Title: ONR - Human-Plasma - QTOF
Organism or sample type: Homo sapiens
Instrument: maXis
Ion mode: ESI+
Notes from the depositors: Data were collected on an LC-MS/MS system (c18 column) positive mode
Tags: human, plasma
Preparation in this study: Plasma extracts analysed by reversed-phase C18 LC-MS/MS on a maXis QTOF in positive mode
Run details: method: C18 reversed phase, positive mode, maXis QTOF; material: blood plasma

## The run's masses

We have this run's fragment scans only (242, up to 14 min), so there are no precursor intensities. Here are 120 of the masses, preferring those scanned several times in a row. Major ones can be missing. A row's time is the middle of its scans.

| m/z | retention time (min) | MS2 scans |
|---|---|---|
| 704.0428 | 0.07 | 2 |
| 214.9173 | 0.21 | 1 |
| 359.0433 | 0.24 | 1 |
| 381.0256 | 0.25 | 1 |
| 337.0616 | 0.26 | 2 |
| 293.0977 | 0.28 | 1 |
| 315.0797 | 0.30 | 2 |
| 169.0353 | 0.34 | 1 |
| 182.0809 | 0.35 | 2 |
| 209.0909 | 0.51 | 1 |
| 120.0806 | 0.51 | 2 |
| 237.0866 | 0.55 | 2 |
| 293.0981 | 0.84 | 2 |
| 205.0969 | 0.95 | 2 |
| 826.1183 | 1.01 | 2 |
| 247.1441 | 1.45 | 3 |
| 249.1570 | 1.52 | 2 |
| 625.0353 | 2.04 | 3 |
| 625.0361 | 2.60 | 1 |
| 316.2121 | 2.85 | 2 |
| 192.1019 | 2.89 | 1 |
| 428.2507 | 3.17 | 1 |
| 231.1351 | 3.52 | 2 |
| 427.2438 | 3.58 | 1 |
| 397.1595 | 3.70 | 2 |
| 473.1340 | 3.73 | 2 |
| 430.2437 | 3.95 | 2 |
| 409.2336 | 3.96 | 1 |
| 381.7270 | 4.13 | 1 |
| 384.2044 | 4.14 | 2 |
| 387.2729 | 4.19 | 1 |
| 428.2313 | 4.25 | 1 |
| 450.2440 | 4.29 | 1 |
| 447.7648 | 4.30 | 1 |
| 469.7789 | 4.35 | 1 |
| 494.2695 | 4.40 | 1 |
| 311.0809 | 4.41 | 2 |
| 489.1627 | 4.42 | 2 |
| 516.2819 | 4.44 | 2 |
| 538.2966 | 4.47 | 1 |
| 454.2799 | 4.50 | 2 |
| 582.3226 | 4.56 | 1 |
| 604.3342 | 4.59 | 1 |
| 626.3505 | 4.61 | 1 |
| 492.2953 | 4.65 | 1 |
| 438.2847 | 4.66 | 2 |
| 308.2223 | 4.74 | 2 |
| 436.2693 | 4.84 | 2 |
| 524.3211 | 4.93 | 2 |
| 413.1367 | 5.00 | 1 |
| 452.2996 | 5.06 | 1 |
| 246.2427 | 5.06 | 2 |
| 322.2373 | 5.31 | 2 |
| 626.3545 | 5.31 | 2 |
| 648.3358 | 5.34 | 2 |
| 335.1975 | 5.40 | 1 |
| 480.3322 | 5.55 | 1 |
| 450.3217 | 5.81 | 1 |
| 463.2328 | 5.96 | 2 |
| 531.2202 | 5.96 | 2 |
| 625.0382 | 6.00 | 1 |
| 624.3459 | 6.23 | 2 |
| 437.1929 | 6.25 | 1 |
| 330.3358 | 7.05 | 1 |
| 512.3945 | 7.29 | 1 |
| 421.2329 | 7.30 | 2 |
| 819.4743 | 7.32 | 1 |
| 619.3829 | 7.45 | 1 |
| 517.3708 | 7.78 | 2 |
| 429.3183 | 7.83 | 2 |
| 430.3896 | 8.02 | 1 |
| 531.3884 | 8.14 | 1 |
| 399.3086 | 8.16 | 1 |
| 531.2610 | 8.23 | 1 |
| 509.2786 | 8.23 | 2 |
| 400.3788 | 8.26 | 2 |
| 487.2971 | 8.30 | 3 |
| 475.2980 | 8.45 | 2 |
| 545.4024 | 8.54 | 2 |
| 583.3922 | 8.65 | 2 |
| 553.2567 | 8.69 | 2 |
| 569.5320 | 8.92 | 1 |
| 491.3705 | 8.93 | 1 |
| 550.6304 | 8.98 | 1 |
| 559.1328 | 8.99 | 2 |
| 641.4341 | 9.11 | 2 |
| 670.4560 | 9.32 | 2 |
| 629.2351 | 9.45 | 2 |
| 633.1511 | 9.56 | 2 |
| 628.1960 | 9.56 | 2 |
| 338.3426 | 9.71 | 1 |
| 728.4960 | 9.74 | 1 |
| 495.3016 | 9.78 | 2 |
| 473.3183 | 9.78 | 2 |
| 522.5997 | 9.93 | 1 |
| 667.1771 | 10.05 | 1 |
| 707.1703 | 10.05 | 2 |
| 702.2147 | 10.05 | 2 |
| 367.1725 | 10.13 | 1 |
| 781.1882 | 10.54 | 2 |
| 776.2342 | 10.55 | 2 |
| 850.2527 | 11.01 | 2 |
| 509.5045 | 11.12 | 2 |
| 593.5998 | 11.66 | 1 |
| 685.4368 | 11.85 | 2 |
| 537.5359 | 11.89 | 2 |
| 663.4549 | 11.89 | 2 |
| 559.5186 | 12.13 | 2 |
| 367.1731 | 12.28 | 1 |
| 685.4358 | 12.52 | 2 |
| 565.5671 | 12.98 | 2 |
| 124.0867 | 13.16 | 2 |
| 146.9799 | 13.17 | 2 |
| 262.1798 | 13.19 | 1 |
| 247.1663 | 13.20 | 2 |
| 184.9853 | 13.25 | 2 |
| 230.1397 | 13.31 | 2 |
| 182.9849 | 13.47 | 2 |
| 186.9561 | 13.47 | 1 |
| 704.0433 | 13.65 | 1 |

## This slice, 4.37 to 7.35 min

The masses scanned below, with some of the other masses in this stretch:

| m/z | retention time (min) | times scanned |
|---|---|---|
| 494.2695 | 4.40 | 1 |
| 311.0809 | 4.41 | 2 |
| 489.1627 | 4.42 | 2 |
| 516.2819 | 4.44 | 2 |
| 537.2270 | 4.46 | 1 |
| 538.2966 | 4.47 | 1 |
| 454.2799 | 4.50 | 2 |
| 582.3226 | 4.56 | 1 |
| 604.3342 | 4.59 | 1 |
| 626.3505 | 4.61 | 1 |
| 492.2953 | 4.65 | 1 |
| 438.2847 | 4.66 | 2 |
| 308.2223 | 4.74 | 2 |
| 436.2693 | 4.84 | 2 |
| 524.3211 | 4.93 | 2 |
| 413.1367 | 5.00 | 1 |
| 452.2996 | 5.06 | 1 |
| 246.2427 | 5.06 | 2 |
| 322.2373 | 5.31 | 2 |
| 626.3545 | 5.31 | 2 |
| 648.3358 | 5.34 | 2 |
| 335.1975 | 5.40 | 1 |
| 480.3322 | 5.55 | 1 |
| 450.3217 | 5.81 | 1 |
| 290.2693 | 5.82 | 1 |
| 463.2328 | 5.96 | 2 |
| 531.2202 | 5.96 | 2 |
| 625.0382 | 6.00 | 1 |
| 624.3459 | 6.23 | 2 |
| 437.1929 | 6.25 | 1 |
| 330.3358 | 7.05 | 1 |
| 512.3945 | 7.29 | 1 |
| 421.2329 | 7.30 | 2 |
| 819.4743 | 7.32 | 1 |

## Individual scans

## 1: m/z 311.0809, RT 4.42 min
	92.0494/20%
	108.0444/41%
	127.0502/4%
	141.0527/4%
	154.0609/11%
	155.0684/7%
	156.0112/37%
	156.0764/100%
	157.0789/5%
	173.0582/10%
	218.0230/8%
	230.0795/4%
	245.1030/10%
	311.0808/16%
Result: Likely Sulfadimethoxine, COc1cc(NS(=O)(=O)c2ccc(N)cc2)nc(OC)n1 (C12H14N4O4S, [M+H]+). Estimated probability 0.79. Class: Benzene and substituted derivatives.
Peak formulas, by exact mass:
92.0494 C6H6N+
108.0444 C6H6NO+
127.0502 C5H7N2O2+
154.0609 C6H8N3O2+
156.0112 C6H6NO2S+
156.0764 C6H10N3O2+
173.0582 C9H7N3O+•
218.0230 C6H8N3O4S+ loss of C6H7N
245.1030 C12H13N4O2+ loss of H2O2S
311.0808 C12H15N4O4S+ (precursor)
Ranked candidates for C12H14N4O4S [M+H]+:
Sulfadimethoxine, COc1cc(NS(=O)(=O)c2ccc(N)cc2)nc(OC)n1 (79%)
sulphamoprine, COc1cc(OC)nc(NS(=O)(=O)c2ccc(N)cc2)n1 (9%)
Sulfadoxine, COc1ncnc(NS(=O)(=O)c2ccc(N)cc2)c1OC (5%)
something else (7%)

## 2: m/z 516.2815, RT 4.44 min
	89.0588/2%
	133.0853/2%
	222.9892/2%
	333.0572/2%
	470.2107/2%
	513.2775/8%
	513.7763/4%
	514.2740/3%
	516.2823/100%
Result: Tentative composition C22H46NO10S+. A better scan would help confirm this.

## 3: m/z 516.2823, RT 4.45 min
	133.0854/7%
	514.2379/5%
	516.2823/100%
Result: Tentatively CCCCCCCCCCCCOCCOCCOCCOC(=O)CC(C(=O)O)S(=O)(=O)O or a related isomer (C22H42O10S, [M+NH4]+). A better scan would help confirm this. Estimated probability 0.60.
Peak formulas, by exact mass:
133.0854 C6H13O3+
516.2823 C22H46NO10S+ (precursor)

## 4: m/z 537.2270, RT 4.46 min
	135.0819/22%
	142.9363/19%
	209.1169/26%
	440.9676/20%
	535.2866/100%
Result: Tentative composition C26H37N2O8S+. A better scan would help confirm this. Some main peaks are unassigned, so the spectrum may be mixed.

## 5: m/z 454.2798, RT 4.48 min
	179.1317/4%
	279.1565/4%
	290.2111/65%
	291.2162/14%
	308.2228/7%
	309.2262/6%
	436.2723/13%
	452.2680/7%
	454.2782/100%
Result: C24H40NO7+; most likely C24H39NO7 as [M+H]+. No structure assigned. Estimated probability 0.85.
Peak formulas, by exact mass:
290.2111 C18H28NO2+
308.2228 C18H30NO3+
309.2262 C15H33O6+
454.2782 C24H40NO7+ (precursor)

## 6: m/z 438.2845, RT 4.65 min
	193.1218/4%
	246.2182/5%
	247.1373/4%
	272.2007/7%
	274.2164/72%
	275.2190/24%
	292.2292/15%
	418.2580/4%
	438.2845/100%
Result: Tentative composition C24H40NO6+. Estimated probability 0.57.
Peak formulas, by exact mass:
193.1218 C12H17O2+
272.2007 C18H26NO+
274.2164 C18H28NO+
438.2845 C24H40NO6+ (precursor)

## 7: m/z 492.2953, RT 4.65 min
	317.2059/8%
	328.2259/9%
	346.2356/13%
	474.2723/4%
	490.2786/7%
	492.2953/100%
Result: Tentative composition C27H42NO7+. Estimated probability 0.83.
Peak formulas, by exact mass:
328.2259 C21H30NO2+
346.2356 C21H32NO3+
492.2953 C27H42NO7+ (precursor)
Ranked candidates for C27H43NO8 [M+H-H2O]+:
CC1OC(OC2CCC3(C)C(CCC4C3CCC3(C)C(C=C[N+](=O)[O-])CCC43O)C2)C(O)C(O)C1O (11%)
something else (89%)

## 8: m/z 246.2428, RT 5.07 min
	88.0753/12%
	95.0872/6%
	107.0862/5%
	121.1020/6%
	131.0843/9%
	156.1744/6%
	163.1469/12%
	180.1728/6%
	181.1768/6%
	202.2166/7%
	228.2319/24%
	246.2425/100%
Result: Tentatively 2-[decyl(2-hydroxyethyl)amino]ethanol, CCCCCCCCCCN(CCO)CCO or a related isomer (C14H31NO2, [M+H]+). Estimated probability 0.58. Class: Organonitrogen compounds.
Peak formulas, by exact mass:
88.0753 C4H10NO+
107.0862 C8H11+
121.1020 C9H13+
156.1744 C10H22N+ loss of C4H10O2
202.2166 C12H28NO+ loss of C2H4O
228.2319 C14H30NO+ loss of H2O
246.2425 C14H32NO2+ (precursor)

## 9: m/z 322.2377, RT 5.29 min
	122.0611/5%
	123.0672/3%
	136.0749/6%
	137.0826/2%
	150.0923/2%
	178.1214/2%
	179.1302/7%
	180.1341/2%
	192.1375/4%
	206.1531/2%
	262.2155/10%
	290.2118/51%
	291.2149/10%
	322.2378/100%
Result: Tentatively methyl 12-(5-hydroxy-6-methyl-2-pyridinyl)dodecanoate, COC(=O)CCCCCCCCCCCc1ccc(O)c(C)n1 or a related isomer (C19H31NO3, [M+H]+). Estimated probability 0.50.
Peak formulas, by exact mass:
136.0749 C8H10NO+
179.1302 C11H17NO+•
192.1375 C12H18NO+
206.1531 C13H20NO+
262.2155 C17H28NO+ loss of C2H4O2
290.2118 C18H28NO2+ loss of CH4O
322.2378 C19H32NO3+ (precursor)
Ranked candidates for C19H31NO3 [M+H]+:
methyl 12-(5-hydroxy-6-methyl-2-pyridinyl)dodecanoate, COC(=O)CCCCCCCCCCCc1ccc(O)c(C)n1 (27%)
something else (73%)

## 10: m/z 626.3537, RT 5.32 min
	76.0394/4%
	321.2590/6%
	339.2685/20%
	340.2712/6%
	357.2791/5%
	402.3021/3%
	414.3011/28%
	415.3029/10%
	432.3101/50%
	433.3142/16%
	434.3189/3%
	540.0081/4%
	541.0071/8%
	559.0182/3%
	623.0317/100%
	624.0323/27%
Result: C32H52NO11+; most likely C32H51NO11 as [M+H]+. No structure assigned. Some main peaks are unassigned, so the spectrum may be mixed.

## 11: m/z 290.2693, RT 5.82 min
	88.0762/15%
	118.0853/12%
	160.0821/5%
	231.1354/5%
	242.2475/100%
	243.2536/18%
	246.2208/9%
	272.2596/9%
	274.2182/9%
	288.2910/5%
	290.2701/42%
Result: Tentative composition C16H36NO3+. Estimated probability 0.50.
Peak formulas, by exact mass:
88.0762 C4H10NO+
118.0853 C5H12NO2+
242.2475 C15H32NO+ loss of CH4O2
272.2596 C16H34NO2+ loss of H2O
290.2701 C16H36NO3+ (precursor)
Ranked candidates for C16H36NO3 [M]+:
dodecyl-hydroxy-bis(2-hydroxyethyl)azanium, CCCCCCCCCCCC[N+](O)(CCO)CCO (43%)
something else (57%)

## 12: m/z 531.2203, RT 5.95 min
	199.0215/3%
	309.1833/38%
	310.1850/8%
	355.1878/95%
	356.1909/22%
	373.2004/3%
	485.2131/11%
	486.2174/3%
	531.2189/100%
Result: C26H36NaO10+; most likely C26H36O10 as [M+Na]+. No structure assigned. Estimated probability 0.90.
Peak formulas, by exact mass:
355.1878 C20H28NaO4+
485.2131 C25H34NaO8+ loss of CH2O2
531.2189 C26H36NaO10+ (precursor)

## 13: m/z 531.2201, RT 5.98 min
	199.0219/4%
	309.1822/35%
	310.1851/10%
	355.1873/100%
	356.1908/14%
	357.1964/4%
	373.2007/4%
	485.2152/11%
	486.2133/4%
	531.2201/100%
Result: C26H36NaO10+; most likely C26H36O10 as [M+Na]+. No structure assigned. Estimated probability 0.90.
Peak formulas, by exact mass:
199.0219 C6H8NaO6+
309.1822 C19H26NaO2+
355.1873 C20H28NaO4+
373.2007 C22H29O5+
485.2152 C25H34NaO8+ loss of CH2O2
531.2201 C26H36NaO10+ (precursor)

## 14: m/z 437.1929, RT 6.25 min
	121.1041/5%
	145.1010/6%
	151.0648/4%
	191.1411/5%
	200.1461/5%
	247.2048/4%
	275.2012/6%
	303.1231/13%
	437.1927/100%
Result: Tentative composition C24H30NaO6+. A better scan would help confirm this. Estimated probability 0.85.
Peak formulas, by exact mass:
145.1010 C11H13+
191.1411 C11H20NaO+
247.2048 C17H27O+
275.2012 C18H27O2+
303.1231 C17H19O5+
437.1927 C24H30NaO6+ (precursor)
Ranked candidates for C24H30O6 [M+Na]+:
Dimethyldibenzylidene sorbitol, Cc1ccc(C2OC3COC(c4ccc(C)c(C)c4)OC3C(C(O)CO)O2)cc1C (42%)
CCc1ccc(C2OC3COC(c4ccc(CC)cc4)OC3C(C(O)CO)O2)cc1 (14%)
Cc1cccc(C2OC3COC(c4cccc(C)c4C)OC3C(C(O)CO)O2)c1C (3%)
something else (41%)

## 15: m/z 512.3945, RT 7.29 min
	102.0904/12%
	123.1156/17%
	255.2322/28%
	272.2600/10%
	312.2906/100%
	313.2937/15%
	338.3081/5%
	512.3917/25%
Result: C29H54NO6+; most likely C29H53NO6 as [M+H]+. No structure assigned. Estimated probability 0.76.
Peak formulas, by exact mass:
102.0904 C5H12NO+
123.1156 C9H15+
255.2322 C16H31O2+
312.2906 C19H38NO2+
512.3917 C29H54NO6+ (precursor)
Ranked candidates for C29H53NO6 [M+H]+:
CCCCCCCCCCCCCC(=O)OCCN1C(C)(C)CC(OC(=O)CCC(=O)O)CC1(C)C (in silico) (17%)
something else (83%)

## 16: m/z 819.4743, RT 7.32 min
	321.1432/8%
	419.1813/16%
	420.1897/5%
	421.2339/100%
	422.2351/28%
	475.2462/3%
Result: Tentative composition C36H78NaO14P2+. Estimated probability 0.82.
Peak formulas, by exact mass:
321.1432 C12H27NaO6P+

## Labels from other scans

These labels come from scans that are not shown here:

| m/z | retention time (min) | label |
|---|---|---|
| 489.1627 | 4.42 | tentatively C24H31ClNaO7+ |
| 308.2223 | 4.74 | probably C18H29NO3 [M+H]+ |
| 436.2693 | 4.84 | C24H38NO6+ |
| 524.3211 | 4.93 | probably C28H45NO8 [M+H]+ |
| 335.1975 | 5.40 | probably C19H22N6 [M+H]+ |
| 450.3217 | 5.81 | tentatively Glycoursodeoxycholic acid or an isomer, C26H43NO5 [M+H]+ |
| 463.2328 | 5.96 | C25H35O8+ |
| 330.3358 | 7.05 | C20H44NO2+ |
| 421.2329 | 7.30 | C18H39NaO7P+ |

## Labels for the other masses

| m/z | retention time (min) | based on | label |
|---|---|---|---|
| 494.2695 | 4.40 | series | likely an ethoxylated polymer, in a series 44.026 Da apart in neutral mass |
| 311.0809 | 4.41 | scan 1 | likely Sulfadimethoxine, C12H14N4O4S [M+H]+, often an added standard |
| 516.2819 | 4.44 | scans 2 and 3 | tentatively CCCCCCCCCCCCOCCOCCOCCOC(=O)CC(C(=O)O)S(=O)(=O)O or an isomer, C22H42O10S [M+NH4]+, usually a lab contaminant |
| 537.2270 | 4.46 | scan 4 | tentatively C26H37N2O8S+ (the spectrum may be mixed) |
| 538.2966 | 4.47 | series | likely an ethoxylated polymer, in a series 44.026 Da apart in neutral mass |
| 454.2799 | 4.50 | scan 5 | probably C24H39NO7 [M+H]+ |
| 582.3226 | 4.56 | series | likely an ethoxylated polymer, in a series 44.026 Da apart in neutral mass |
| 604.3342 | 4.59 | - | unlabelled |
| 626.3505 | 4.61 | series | likely an ethoxylated polymer, in a series 44.026 Da apart in neutral mass |
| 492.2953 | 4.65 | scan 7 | tentatively C27H42NO7+ |
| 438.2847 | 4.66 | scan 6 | tentatively C24H40NO6+ |
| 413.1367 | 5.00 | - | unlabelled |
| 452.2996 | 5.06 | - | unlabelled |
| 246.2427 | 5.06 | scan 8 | tentatively 2-[decyl(2-hydroxyethyl)amino]ethanol or an isomer, C14H31NO2 [M+H]+, usually a lab contaminant |
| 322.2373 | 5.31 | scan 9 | tentatively methyl 12-(5-hydroxy-6-methyl-2-pyridinyl)dodecanoate or an isomer, C19H31NO3 [M+H]+ |
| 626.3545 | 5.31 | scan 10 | probably C32H51NO11 [M+H]+ (the spectrum may be mixed) |
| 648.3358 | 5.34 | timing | probably [M+Na]+ of the molecule that gives 626.3545 (C32H51NO11) |
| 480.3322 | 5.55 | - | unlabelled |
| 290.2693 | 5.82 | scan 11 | tentatively C16H36NO3+ |
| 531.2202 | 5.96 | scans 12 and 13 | probably C26H36O10 [M+Na]+ |
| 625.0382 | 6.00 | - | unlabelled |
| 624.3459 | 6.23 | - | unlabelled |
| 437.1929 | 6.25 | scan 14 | tentatively C24H30NaO6+ |
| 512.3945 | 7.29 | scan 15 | probably C29H53NO6 [M+H]+ |
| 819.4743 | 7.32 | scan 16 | tentatively C36H78NaO14P2+ |

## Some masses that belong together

- At 5.31 min, 2 masses probably come from one molecule, C32H51NO11: 626.3545 [M+H]+ and 648.3358 [M+Na]+.